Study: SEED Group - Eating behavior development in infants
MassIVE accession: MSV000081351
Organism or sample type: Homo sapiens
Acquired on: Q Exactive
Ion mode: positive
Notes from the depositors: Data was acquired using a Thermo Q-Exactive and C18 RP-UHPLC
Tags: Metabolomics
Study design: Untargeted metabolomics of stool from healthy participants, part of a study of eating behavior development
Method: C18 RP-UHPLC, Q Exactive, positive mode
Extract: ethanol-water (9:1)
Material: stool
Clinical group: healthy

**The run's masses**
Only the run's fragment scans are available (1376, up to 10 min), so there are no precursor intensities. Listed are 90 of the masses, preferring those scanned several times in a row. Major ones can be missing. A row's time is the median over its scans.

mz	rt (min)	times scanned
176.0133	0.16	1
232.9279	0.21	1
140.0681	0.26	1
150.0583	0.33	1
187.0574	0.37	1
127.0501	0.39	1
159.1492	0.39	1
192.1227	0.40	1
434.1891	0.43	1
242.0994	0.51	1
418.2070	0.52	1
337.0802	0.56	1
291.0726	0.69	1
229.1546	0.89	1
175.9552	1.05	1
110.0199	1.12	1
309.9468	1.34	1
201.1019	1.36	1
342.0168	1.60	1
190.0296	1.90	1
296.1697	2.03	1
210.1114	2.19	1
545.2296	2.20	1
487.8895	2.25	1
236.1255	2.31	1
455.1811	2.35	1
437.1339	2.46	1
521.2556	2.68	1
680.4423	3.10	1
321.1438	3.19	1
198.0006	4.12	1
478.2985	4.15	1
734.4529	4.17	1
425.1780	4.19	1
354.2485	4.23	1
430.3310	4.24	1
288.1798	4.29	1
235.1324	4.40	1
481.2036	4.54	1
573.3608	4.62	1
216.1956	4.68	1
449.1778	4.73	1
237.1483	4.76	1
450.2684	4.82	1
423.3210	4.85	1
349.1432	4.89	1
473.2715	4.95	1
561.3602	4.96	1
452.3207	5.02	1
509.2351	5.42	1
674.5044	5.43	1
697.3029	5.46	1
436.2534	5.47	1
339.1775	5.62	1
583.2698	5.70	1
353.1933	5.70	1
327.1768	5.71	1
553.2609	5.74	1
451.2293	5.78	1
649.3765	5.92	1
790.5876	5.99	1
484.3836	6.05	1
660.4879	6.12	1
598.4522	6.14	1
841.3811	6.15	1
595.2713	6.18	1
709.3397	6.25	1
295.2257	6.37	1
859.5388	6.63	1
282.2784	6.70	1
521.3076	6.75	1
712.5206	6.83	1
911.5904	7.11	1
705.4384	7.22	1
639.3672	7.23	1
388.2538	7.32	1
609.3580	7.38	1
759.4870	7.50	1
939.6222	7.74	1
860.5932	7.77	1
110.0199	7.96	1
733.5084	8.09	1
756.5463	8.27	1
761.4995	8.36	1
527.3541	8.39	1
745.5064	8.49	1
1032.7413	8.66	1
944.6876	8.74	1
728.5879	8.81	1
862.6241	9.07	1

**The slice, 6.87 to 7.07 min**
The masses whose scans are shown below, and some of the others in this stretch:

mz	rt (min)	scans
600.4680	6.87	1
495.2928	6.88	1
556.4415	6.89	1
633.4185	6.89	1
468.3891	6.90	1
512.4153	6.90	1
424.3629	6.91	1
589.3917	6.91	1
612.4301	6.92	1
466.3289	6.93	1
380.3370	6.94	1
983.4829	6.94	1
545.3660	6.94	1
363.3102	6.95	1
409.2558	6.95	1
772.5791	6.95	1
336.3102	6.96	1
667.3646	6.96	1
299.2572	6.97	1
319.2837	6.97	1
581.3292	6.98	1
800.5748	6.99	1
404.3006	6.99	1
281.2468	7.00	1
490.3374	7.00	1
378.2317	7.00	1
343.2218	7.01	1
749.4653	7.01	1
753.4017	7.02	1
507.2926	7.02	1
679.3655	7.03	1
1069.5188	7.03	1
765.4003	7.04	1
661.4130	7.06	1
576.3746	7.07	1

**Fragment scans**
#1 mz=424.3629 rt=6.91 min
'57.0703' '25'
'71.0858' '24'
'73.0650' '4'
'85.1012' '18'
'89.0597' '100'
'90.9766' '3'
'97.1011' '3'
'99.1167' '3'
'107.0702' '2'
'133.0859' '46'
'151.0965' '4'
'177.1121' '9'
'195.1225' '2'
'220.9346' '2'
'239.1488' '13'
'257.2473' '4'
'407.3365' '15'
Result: Tentatively Laureth-5, CCCCCCCCCCCCOCCOCCOCCOCCOCCO or a related isomer (C22H46O6, [M+NH4]+). Confidence 0.69.
Annotated peaks: m/z 57.0703 C4H9+; m/z 71.0858 C5H11+; m/z 73.0650 C4H9O+; m/z 85.1012 C6H13+; m/z 239.1488 C10H23O6+; m/z 407.3365 C22H47O6+ (NH3 lost)

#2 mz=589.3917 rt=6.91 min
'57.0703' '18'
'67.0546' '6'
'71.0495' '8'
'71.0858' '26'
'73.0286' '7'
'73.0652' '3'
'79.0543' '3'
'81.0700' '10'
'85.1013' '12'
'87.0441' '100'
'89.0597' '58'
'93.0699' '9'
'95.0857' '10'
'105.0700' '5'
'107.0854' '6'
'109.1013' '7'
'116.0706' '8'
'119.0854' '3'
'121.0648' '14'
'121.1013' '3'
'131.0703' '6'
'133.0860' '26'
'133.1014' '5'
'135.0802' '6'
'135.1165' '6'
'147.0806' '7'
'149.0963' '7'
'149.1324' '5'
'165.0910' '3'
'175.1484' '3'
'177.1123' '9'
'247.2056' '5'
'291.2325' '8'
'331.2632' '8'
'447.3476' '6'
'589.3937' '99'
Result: Tentative formulas, best first: C31H57O10+, score 0.11. Fragments with one fitting formula: 149.1324 C11H17+, 149.0963 C10H13O+, 135.1165 C10H15+, 131.0703 C6H11O3+, 121.0648 C8H9O+, 116.0706 C5H10NO2+, 109.1013 C8H13+, 107.0854 C8H11+, 95.0857 C7H11+, 93.0699 C7H9+, 89.0597 C4H9O2+, 87.0441 C4H7O2+, 85.1013 C6H13+, 81.0700 C6H9+, 73.0286 C3H5O2+, 71.0858 C5H11+, 71.0495 C4H7O+, 67.0546 C5H7+, 57.0703 C4H9+.

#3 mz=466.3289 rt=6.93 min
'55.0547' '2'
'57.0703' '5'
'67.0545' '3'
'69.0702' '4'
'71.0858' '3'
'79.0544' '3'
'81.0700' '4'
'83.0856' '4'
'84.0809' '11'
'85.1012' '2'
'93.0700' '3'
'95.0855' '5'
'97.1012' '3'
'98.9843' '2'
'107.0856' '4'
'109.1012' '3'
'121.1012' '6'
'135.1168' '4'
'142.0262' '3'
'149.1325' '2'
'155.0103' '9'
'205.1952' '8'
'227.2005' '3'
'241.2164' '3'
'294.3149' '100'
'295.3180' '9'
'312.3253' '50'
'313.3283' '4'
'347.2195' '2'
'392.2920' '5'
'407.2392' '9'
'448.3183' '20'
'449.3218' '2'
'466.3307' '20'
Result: C23H49NO6P+; most likely C23H48NO6P as [M+H]+. No structure assigned. Confidence 0.94. Class: Glycerophospholipids.
Annotated peaks: m/z 57.0703 C4H9+; m/z 84.0809 C5H10N+; m/z 95.0855 C7H11+; m/z 107.0856 C8H11+; m/z 121.1012 C9H13+; m/z 155.0103 C3H8O5P+; m/z 205.1952 C15H25+; m/z 294.3149 C20H40N+; m/z 312.3253 C20H42NO+; m/z 392.2920 C20H43NO4P+ (C3H6O2 lost); m/z 448.3183 C23H47NO5P+ (H2O lost); m/z 466.3307 C23H49NO6P+ precursor

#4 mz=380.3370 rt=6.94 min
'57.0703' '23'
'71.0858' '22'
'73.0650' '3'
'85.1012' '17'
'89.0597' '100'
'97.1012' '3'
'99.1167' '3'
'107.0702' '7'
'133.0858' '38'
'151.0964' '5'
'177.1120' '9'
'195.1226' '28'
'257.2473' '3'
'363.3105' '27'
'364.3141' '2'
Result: Likely 3,6,9,12-Tetraoxatetracosan-1-ol, CCCCCCCCCCCCOCCOCCOCCOCCO or a close isomer (C20H42O5, [M+NH4]+). Confidence 0.80.
Annotated peaks: m/z 57.0703 C4H9+; m/z 71.0858 C5H11+; m/z 85.1012 C6H13+; m/z 107.0702 C4H11O3+; m/z 151.0964 C6H15O4+; m/z 195.1226 C8H19O5+; m/z 363.3105 C20H43O5+ (NH3 lost)

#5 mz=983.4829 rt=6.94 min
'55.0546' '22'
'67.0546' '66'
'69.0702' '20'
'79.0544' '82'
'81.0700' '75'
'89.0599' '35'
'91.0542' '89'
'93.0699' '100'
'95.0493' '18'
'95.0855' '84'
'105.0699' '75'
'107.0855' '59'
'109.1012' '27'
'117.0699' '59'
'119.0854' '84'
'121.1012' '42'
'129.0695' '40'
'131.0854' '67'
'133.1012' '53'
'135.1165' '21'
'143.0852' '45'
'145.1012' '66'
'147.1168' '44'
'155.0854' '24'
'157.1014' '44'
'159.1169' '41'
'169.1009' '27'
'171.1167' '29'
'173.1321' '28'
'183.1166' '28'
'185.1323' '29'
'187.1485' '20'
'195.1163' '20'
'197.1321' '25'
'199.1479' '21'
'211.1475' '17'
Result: Fragments with one fitting formula: 173.1321 C13H17+, 171.1167 C13H15+, 169.1009 C13H13+, 159.1169 C12H15+, 157.1014 C12H13+, 155.0854 C12H11+, 147.1168 C11H15+, 145.1012 C11H13+, 143.0852 C11H11+, 135.1165 C10H15+, 131.0854 C10H11+, 129.0695 C10H9+, 121.1012 C9H13+, 119.0854 C9H11+, 117.0699 C9H9+, 109.1012 C8H13+, 107.0855 C8H11+, 105.0699 C8H9+, 95.0855 C7H11+, 95.0493 C6H7O+, 93.0699 C7H9+, 91.0542 C7H7+, 89.0599 C4H9O2+, 81.0700 C6H9+, 79.0544 C6H7+, 69.0702 C5H9+, 67.0546 C5H7+, 55.0546 C4H7+.

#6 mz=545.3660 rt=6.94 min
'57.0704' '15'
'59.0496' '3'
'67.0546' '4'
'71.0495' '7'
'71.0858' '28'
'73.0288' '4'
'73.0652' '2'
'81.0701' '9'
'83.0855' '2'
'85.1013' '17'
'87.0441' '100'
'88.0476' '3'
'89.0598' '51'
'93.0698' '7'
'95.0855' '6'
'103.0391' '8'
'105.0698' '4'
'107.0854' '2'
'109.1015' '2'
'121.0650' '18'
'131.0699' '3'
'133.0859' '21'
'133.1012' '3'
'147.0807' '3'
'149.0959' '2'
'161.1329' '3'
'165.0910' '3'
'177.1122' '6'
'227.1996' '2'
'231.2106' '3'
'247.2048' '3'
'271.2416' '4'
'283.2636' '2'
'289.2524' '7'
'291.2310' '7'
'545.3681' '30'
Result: Tentative formulas, best first: C29H53O9+, score 0.14. Fragments with one fitting formula: 121.0650 C8H9O+, 103.0391 C4H7O3+, 95.0855 C7H11+, 93.0698 C7H9+, 89.0598 C4H9O2+, 87.0441 C4H7O2+, 85.1013 C6H13+, 81.0701 C6H9+, 71.0858 C5H11+, 71.0495 C4H7O+, 57.0704 C4H9+.

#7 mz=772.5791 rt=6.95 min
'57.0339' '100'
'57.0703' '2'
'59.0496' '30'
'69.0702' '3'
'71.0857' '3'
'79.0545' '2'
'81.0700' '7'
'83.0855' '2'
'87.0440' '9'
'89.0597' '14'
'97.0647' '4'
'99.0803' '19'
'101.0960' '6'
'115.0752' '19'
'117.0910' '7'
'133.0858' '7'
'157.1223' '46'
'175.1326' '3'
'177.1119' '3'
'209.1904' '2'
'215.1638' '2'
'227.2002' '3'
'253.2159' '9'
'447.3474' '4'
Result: C39H82NO13+; most likely C39H78O13 as [M+NH4]+. No structure assigned. Confidence 0.81.
Annotated peaks: m/z 57.0339 C3H5O+; m/z 59.0496 C3H7O+; m/z 81.0700 C6H9+; m/z 87.0440 C4H7O2+; m/z 89.0597 C4H9O2+; m/z 99.0803 C6H11O+; m/z 101.0960 C6H13O+; m/z 115.0752 C6H11O2+; m/z 117.0910 C6H13O2+; m/z 157.1223 C9H17O2+; m/z 253.2159 C16H29O2+
Candidates for C39H78O13 [M+NH4]+, with the chance of each: C=CCOCC(C)OCC(C)OCC(C)OCC(C)OCC(C)OCC(C)OCC(C)OCC(C)OCC(C)OCC(C)OCC(C)OCC(C)O (in silico) (13%); C=CCOC(C)COC(C)COC(C)COC(C)COC(C)COC(C)COC(C)COC(C)COC(C)COC(C)COC(C)COC(C)CO (in silico) (6%); other (81%)

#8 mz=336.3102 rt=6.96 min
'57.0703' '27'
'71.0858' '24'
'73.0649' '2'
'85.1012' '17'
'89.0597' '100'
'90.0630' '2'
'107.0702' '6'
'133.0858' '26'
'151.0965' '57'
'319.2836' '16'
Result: Likely Triethylene Glycol Monododecyl Ether, CCCCCCCCCCCCOCCOCCOCCO or a close isomer (C18H38O4, [M+NH4]+). Confidence 0.71. Class: Organooxygen compounds.
Annotated peaks: m/z 57.0703 C4H9+; m/z 71.0858 C5H11+; m/z 85.1012 C6H13+; m/z 107.0702 C4H11O3+; m/z 151.0965 C6H15O4+; m/z 319.2836 C18H39O4+ (NH3 lost)

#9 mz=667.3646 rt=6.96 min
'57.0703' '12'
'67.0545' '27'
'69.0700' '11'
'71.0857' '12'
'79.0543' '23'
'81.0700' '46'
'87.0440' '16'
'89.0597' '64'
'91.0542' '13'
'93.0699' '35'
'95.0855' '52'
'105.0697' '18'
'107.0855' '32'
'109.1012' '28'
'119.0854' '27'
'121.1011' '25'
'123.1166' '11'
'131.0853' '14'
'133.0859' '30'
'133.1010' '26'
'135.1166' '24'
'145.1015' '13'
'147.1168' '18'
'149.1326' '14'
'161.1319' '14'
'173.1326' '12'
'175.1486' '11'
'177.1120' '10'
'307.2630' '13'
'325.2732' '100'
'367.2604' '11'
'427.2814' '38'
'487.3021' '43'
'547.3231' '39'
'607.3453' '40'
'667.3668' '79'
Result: Tentative formulas, best first: C30H55N2O14+, score 0.19. Precursor loses C2H4O2 to 607.3453, C6H12O6 to 487.3021. Fragments with one fitting formula: 173.1326 C13H17+, 161.1319 C12H17+, 149.1326 C11H17+, 147.1168 C11H15+, 145.1015 C11H13+, 135.1166 C10H15+, 131.0853 C10H11+, 123.1166 C9H15+, 121.1011 C9H13+, 119.0854 C9H11+, 109.1012 C8H13+, 107.0855 C8H11+, 105.0697 C8H9+, 95.0855 C7H11+, 93.0699 C7H9+, 91.0542 C7H7+, 89.0597 C4H9O2+, 87.0440 C4H7O2+, 81.0700 C6H9+, 79.0543 C6H7+, 71.0857 C5H11+, 69.0700 C5H9+, 67.0545 C5H7+, 57.0703 C4H9+.

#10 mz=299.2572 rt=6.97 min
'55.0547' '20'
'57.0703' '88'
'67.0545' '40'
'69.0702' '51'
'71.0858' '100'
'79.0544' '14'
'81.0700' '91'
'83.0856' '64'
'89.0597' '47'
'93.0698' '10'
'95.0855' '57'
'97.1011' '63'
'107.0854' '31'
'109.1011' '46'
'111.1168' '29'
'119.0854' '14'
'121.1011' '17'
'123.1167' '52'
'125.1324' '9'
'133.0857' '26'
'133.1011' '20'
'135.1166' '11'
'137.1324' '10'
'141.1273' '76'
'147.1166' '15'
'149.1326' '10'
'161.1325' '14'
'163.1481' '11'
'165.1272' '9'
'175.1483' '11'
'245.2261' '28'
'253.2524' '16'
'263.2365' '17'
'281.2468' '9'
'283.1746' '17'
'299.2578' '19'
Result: C18H35O3+; most likely C18H34O3 as [M+H]+. No structure assigned. Confidence 0.82. Class: Fatty Acyls.
Annotated peaks: m/z 55.0547 C4H7+; m/z 57.0703 C4H9+; m/z 67.0545 C5H7+; m/z 69.0702 C5H9+; m/z 71.0858 C5H11+; m/z 79.0544 C6H7+; m/z 81.0700 C6H9+; m/z 83.0856 C6H11+; m/z 93.0698 C7H9+; m/z 95.0855 C7H11+; m/z 97.1011 C7H13+; m/z 107.0854 C8H11+; m/z 109.1011 C8H13+; m/z 111.1168 C8H15+; m/z 119.0854 C9H11+; m/z 121.1011 C9H13+; m/z 123.1167 C9H15+; m/z 125.1324 C9H17+; m/z 135.1166 C10H15+; m/z 137.1324 C10H17+; m/z 141.1273 C9H17O+; m/z 147.1166 C11H15+; m/z 149.1326 C11H17+; m/z 161.1325 C12H17+; m/z 163.1481 C12H19+; m/z 245.2261 C18H29+ (3 H2O lost); m/z 253.2524 C17H33O+ (CH2O2 lost); m/z 263.2365 C18H31O+ (2 H2O lost); m/z 281.2468 C18H33O2+ (H2O lost); m/z 299.2578 C18H35O3+ precursor

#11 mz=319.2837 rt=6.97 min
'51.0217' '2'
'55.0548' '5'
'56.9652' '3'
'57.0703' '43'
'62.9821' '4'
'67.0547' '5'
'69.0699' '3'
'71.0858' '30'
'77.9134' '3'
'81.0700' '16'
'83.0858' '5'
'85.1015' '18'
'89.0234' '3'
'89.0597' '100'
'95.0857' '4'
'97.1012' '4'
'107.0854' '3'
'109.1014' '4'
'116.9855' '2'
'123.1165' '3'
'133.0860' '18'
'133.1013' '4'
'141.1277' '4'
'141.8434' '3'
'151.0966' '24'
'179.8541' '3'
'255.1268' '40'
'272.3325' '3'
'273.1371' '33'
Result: Comes out with scan 8, and the two masses fit one molecule, C18H38O4, as [M+NH4]+ there and [M+H]+ here. Likely Triethylene Glycol Monododecyl Ether, CCCCCCCCCCCCOCCOCCOCCO or a close isomer (C18H38O4, [M+H]+). Confidence 0.77.
Annotated peaks: m/z 55.0548 C4H7+; m/z 57.0703 C4H9+; m/z 67.0547 C5H7+; m/z 71.0858 C5H11+; m/z 81.0700 C6H9+; m/z 83.0858 C6H11+; m/z 85.1015 C6H13+; m/z 109.1014 C8H13+; m/z 141.1277 C9H17O+; m/z 151.0966 C6H15O4+

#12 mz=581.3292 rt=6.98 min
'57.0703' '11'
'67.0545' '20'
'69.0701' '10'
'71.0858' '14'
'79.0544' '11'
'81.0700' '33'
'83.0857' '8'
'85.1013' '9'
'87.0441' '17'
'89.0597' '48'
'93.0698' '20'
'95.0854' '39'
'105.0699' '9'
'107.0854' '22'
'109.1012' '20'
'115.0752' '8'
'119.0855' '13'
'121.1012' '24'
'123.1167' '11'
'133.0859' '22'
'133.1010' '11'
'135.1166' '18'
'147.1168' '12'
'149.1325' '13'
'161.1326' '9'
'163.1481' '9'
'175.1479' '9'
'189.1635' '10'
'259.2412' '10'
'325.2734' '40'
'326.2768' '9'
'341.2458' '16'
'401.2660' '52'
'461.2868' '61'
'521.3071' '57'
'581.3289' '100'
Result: Ion formula probably C29H50NaO10+. This ion alone may not settle the call. Confidence 0.77.
Annotated peaks: m/z 57.0703 C4H9+; m/z 67.0545 C5H7+; m/z 69.0701 C5H9+; m/z 71.0858 C5H11+; m/z 79.0544 C6H7+; m/z 81.0700 C6H9+; m/z 83.0857 C6H11+; m/z 85.1013 C6H13+; m/z 87.0441 C4H7O2+; m/z 89.0597 C4H9O2+; m/z 93.0698 C7H9+; m/z 95.0854 C7H11+; m/z 105.0699 C8H9+; m/z 107.0854 C8H11+; m/z 109.1012 C8H13+; m/z 115.0752 C6H11O2+; m/z 119.0855 C9H11+; m/z 121.1012 C9H13+; m/z 123.1167 C9H15+; m/z 135.1166 C10H15+; m/z 147.1168 C11H15+; m/z 149.1325 C11H17+; m/z 161.1326 C12H17+; m/z 163.1481 C12H19+; m/z 175.1479 C13H19+; m/z 189.1635 C14H21+; m/z 259.2412 C19H31+; m/z 325.2734 C20H37O3+; m/z 341.2458 C21H34NaO2+; m/z 401.2660 C23H38NaO4+; m/z 461.2868 C25H42NaO6+; m/z 521.3071 C27H46NaO8+ (C2H4O2 lost); m/z 581.3289 C29H50NaO10+ precursor

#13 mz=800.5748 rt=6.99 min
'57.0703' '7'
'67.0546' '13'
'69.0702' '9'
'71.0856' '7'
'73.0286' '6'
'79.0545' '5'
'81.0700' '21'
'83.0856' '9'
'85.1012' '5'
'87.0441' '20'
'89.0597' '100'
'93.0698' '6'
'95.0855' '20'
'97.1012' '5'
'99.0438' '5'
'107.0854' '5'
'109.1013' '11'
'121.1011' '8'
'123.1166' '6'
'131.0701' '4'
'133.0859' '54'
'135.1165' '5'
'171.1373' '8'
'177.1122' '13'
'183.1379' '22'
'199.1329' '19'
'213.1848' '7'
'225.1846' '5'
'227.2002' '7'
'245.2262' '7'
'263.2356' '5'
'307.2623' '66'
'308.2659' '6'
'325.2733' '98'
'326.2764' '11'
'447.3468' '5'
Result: Ion formula probably C40H82NO14+. Confidence 0.58.
Annotated peaks: m/z 57.0703 C4H9+; m/z 67.0546 C5H7+; m/z 69.0702 C5H9+; m/z 71.0856 C5H11+; m/z 73.0286 C3H5O2+; m/z 79.0545 C6H7+; m/z 81.0700 C6H9+; m/z 83.0856 C6H11+; m/z 85.1012 C6H13+; m/z 87.0441 C4H7O2+; m/z 89.0597 C4H9O2+; m/z 93.0698 C7H9+; m/z 95.0855 C7H11+; m/z 97.1012 C7H13+; m/z 99.0438 C5H7O2+; m/z 107.0854 C8H11+; m/z 109.1013 C8H13+; m/z 121.1011 C9H13+; m/z 123.1166 C9H15+; m/z 131.0701 C6H11O3+; m/z 135.1165 C10H15+; m/z 171.1373 C10H19O2+; m/z 177.1122 C8H17O4+; m/z 183.1379 C11H19O2+; m/z 199.1329 C11H19O3+; m/z 213.1848 C13H25O2+; m/z 225.1846 C14H25O2+; m/z 227.2002 C14H27O2+; m/z 245.2262 C18H29+; m/z 263.2356 C18H31O+; m/z 307.2623 C20H35O2+; m/z 325.2733 C20H37O3+
Candidates for C40H78O14 [M+NH4]+, with the chance of each: CCCCCCC(O)CC=CCCCCCCCC(=O)OCCOCCOCCOCCOCCOCCOCCOCCOCCOCCOCCO (in silico) (19%); other (81%)

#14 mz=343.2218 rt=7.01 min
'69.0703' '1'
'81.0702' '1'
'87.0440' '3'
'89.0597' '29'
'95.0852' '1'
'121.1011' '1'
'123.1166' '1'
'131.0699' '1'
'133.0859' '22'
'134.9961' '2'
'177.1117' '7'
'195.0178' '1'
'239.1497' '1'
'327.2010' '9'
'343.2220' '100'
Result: Appears at about the same time as scan 10, and together they fit one molecule, C18H34O3, as [M+H]+ there and [M+2Na-H]+ here. Going by this scan only: Fragments with one fitting formula: 89.0597 C4H9O2+, 87.0440 C4H7O2+.

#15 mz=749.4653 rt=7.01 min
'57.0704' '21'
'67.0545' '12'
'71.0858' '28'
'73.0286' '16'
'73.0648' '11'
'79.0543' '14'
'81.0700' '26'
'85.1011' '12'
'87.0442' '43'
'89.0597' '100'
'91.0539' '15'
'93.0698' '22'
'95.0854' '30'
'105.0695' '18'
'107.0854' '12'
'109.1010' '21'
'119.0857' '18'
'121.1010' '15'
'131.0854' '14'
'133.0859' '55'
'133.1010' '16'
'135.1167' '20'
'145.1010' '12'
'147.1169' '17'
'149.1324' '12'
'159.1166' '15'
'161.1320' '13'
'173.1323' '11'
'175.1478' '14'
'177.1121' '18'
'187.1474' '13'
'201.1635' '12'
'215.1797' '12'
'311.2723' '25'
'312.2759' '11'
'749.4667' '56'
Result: Ion formula probably C36H70NaO14+. This ion alone may not settle the call. Confidence 0.74.
Annotated peaks: m/z 57.0704 C4H9+; m/z 67.0545 C5H7+; m/z 71.0858 C5H11+; m/z 73.0286 C3H5O2+; m/z 73.0648 C4H9O+; m/z 79.0543 C6H7+; m/z 81.0700 C6H9+; m/z 85.1011 C6H13+; m/z 87.0442 C4H7O2+; m/z 89.0597 C4H9O2+; m/z 91.0539 C7H7+; m/z 93.0698 C7H9+; m/z 95.0854 C7H11+; m/z 105.0695 C8H9+; m/z 107.0854 C8H11+; m/z 109.1010 C8H13+; m/z 119.0857 C9H11+; m/z 121.1010 C9H13+; m/z 131.0854 C10H11+; m/z 135.1167 C10H15+; m/z 145.1010 C11H13+; m/z 147.1169 C11H15+; m/z 149.1324 C11H17+; m/z 159.1166 C12H15+; m/z 161.1320 C12H17+; m/z 173.1323 C13H17+; m/z 175.1478 C13H19+; m/z 177.1121 C8H17O4+; m/z 187.1474 C14H19+; m/z 201.1635 C15H21+; m/z 215.1797 C16H23+; m/z 311.2723 C23H35+; m/z 749.4667 C36H70NaO14+ precursor

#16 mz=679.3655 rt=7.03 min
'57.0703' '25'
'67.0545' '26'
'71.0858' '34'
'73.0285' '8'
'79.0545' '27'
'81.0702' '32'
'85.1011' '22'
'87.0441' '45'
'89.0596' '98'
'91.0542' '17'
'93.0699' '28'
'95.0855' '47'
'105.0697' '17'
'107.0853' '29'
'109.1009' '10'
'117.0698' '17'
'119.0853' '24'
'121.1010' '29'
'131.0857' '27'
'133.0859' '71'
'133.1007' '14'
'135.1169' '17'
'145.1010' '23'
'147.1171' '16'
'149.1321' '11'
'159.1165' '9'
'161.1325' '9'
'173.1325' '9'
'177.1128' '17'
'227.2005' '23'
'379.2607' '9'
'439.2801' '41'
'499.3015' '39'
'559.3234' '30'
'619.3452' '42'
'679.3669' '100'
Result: Tentative formulas, best first: C31H55N2O14+, score 0.18. Precursor loses C2H4O2 to 619.3452, C6H12O6 to 499.3015. Fragments with one fitting formula: 173.1325 C13H17+, 161.1325 C12H17+, 159.1165 C12H15+, 149.1321 C11H17+, 147.1171 C11H15+, 145.1010 C11H13+, 135.1169 C10H15+, 131.0857 C10H11+, 121.1010 C9H13+, 119.0853 C9H11+, 117.0698 C9H9+, 109.1009 C8H13+, 107.0853 C8H11+, 105.0697 C8H9+, 95.0855 C7H11+, 93.0699 C7H9+, 91.0542 C7H7+, 89.0596 C4H9O2+, 87.0441 C4H7O2+, 85.1011 C6H13+, 81.0702 C6H9+, 79.0545 C6H7+, 73.0285 C3H5O2+, 71.0858 C5H11+, 67.0545 C5H7+, 57.0703 C4H9+.

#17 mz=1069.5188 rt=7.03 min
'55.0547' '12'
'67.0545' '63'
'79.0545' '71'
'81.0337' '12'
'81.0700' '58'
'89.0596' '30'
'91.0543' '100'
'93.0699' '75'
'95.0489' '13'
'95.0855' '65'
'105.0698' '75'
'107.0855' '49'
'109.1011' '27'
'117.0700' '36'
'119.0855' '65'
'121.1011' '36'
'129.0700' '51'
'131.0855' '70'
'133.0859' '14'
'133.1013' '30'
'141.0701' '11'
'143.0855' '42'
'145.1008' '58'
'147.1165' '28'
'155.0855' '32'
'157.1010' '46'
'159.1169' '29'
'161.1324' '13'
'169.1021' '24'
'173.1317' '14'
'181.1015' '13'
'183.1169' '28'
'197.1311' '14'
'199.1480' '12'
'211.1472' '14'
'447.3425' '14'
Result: C51H82NaO22+; most likely C51H82O22 as [M+Na]+. No structure assigned. This ion alone may not settle the call. Confidence 0.71.
Annotated peaks: m/z 55.0547 C4H7+; m/z 67.0545 C5H7+; m/z 79.0545 C6H7+; m/z 81.0337 C5H5O+; m/z 81.0700 C6H9+; m/z 89.0596 C4H9O2+; m/z 91.0543 C7H7+; m/z 93.0699 C7H9+; m/z 95.0489 C6H7O+; m/z 95.0855 C7H11+; m/z 105.0698 C8H9+; m/z 107.0855 C8H11+; m/z 109.1011 C8H13+; m/z 117.0700 C9H9+; m/z 119.0855 C9H11+; m/z 121.1011 C9H13+; m/z 129.0700 C10H9+; m/z 131.0855 C10H11+; m/z 141.0701 C11H9+; m/z 143.0855 C11H11+; m/z 145.1008 C11H13+; m/z 147.1165 C11H15+; m/z 155.0855 C12H11+; m/z 157.1010 C12H13+; m/z 159.1169 C12H15+; m/z 161.1324 C12H17+; m/z 173.1317 C13H17+; m/z 181.1015 C14H13+; m/z 183.1169 C14H15+; m/z 199.1480 C15H19+; m/z 211.1472 C16H19+; m/z 447.3425 C26H48NaO4+

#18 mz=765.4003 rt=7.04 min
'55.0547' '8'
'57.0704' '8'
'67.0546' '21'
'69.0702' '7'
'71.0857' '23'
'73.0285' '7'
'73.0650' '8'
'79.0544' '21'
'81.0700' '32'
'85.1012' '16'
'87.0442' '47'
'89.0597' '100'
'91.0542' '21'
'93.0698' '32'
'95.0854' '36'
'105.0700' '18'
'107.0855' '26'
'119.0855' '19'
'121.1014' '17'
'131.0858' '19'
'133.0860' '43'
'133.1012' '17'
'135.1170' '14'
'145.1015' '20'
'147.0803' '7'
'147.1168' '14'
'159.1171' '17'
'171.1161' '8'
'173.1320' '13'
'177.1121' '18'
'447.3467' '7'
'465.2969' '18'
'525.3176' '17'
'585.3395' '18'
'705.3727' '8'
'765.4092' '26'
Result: Precursor loses C6H12O6 to 585.3395. Fragments with one fitting formula: 173.1320 C13H17+, 171.1161 C13H15+, 159.1171 C12H15+, 147.1168 C11H15+, 145.1015 C11H13+, 135.1170 C10H15+, 131.0858 C10H11+, 121.1014 C9H13+, 119.0855 C9H11+, 107.0855 C8H11+, 105.0700 C8H9+, 95.0854 C7H11+, 93.0698 C7H9+, 91.0542 C7H7+, 89.0597 C4H9O2+, 87.0442 C4H7O2+, 85.1012 C6H13+, 81.0700 C6H9+, 79.0544 C6H7+, 73.0650 C4H9O+, 73.0285 C3H5O2+, 71.0857 C5H11+, 69.0702 C5H9+, 67.0546 C5H7+, 57.0704 C4H9+, 55.0547 C4H7+.

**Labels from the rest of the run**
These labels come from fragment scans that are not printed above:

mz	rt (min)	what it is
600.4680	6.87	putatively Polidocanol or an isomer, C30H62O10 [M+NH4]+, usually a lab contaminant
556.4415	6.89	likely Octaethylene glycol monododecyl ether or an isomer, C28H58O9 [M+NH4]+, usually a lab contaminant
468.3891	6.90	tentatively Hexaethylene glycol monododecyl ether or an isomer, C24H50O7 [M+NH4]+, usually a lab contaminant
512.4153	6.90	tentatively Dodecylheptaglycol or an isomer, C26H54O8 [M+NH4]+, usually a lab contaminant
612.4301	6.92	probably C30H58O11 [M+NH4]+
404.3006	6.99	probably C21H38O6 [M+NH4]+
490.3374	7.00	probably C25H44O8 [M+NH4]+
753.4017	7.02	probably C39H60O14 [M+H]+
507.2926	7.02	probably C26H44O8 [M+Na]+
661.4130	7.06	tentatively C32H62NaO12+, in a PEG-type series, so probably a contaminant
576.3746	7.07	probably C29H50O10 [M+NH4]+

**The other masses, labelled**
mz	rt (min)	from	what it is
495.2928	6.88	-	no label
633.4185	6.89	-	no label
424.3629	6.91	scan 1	tentatively Laureth-5 or an isomer, C22H46O6 [M+NH4]+, usually a lab contaminant
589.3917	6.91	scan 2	no label
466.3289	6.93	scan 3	probably C23H48NO6P [M+H]+
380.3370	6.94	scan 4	likely 3,6,9,12-Tetraoxatetracosan-1-ol or an isomer, C20H42O5 [M+NH4]+, usually a lab contaminant
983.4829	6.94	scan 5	no label
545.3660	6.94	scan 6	no label
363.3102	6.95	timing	probably [M+H]+ of the molecule that gives 380.3370 (likely 3,6,9,12-Tetraoxatetracosan-1-ol or an isomer), usually a lab contaminant
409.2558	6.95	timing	probably [M+Na]+ of the molecule that gives 404.3006 (C21H38O6)
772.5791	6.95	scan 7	probably C39H78O13 [M+NH4]+
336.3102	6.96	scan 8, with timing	probably [M+NH4]+ of the molecule that gives 319.2837 (likely Triethylene Glycol Monododecyl Ether or an isomer), usually a lab contaminant
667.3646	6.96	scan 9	no label
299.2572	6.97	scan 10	probably C18H34O3 [M+H]+
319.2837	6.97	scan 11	likely Triethylene Glycol Monododecyl Ether or an isomer, C18H38O4 [M+H]+, usually a lab contaminant
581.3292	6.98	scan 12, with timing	probably [M+Na]+ of the molecule that gives 576.3746 (C29H50O10)
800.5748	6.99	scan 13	tentatively C40H82NO14+
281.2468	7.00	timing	probably [M+H-H2O]+ of the molecule that gives 299.2572 (C18H34O3)
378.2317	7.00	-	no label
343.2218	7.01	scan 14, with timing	probably [M+2Na-H]+ of the molecule that gives 299.2572 (C18H34O3)
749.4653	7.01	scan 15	tentatively C36H70NaO14+, in a PEG-type series, so probably a contaminant
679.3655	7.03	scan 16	no label
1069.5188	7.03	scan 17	probably C51H82O22 [M+Na]+
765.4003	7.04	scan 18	no label

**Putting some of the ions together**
- At 6.94 min, 2 masses probably come from one molecule, likely 3,6,9,12-Tetraoxatetracosan-1-ol or an isomer (C20H42O5), usually a lab contaminant: 380.3370 [M+NH4]+ and 363.3102 [M+H]+.
- At 6.97 min, 3 masses probably come from one molecule, C18H34O3: 299.2572 [M+H]+, 281.2468 [M+H-H2O]+ and 343.2218 [M+2Na-H]+.
- At 6.97 min, 2 masses probably come from one molecule, likely Triethylene Glycol Monododecyl Ether or an isomer (C18H38O4), usually a lab contaminant: 319.2837 [M+H]+ and 336.3102 [M+NH4]+.
- At 6.99 min, 2 masses probably come from one molecule, C21H38O6: 404.3006 [M+NH4]+ and 409.2558 [M+Na]+.
- At 7.07 min, 2 masses probably come from one molecule, C29H50O10: 576.3746 [M+NH4]+ and 581.3292 [M+Na]+.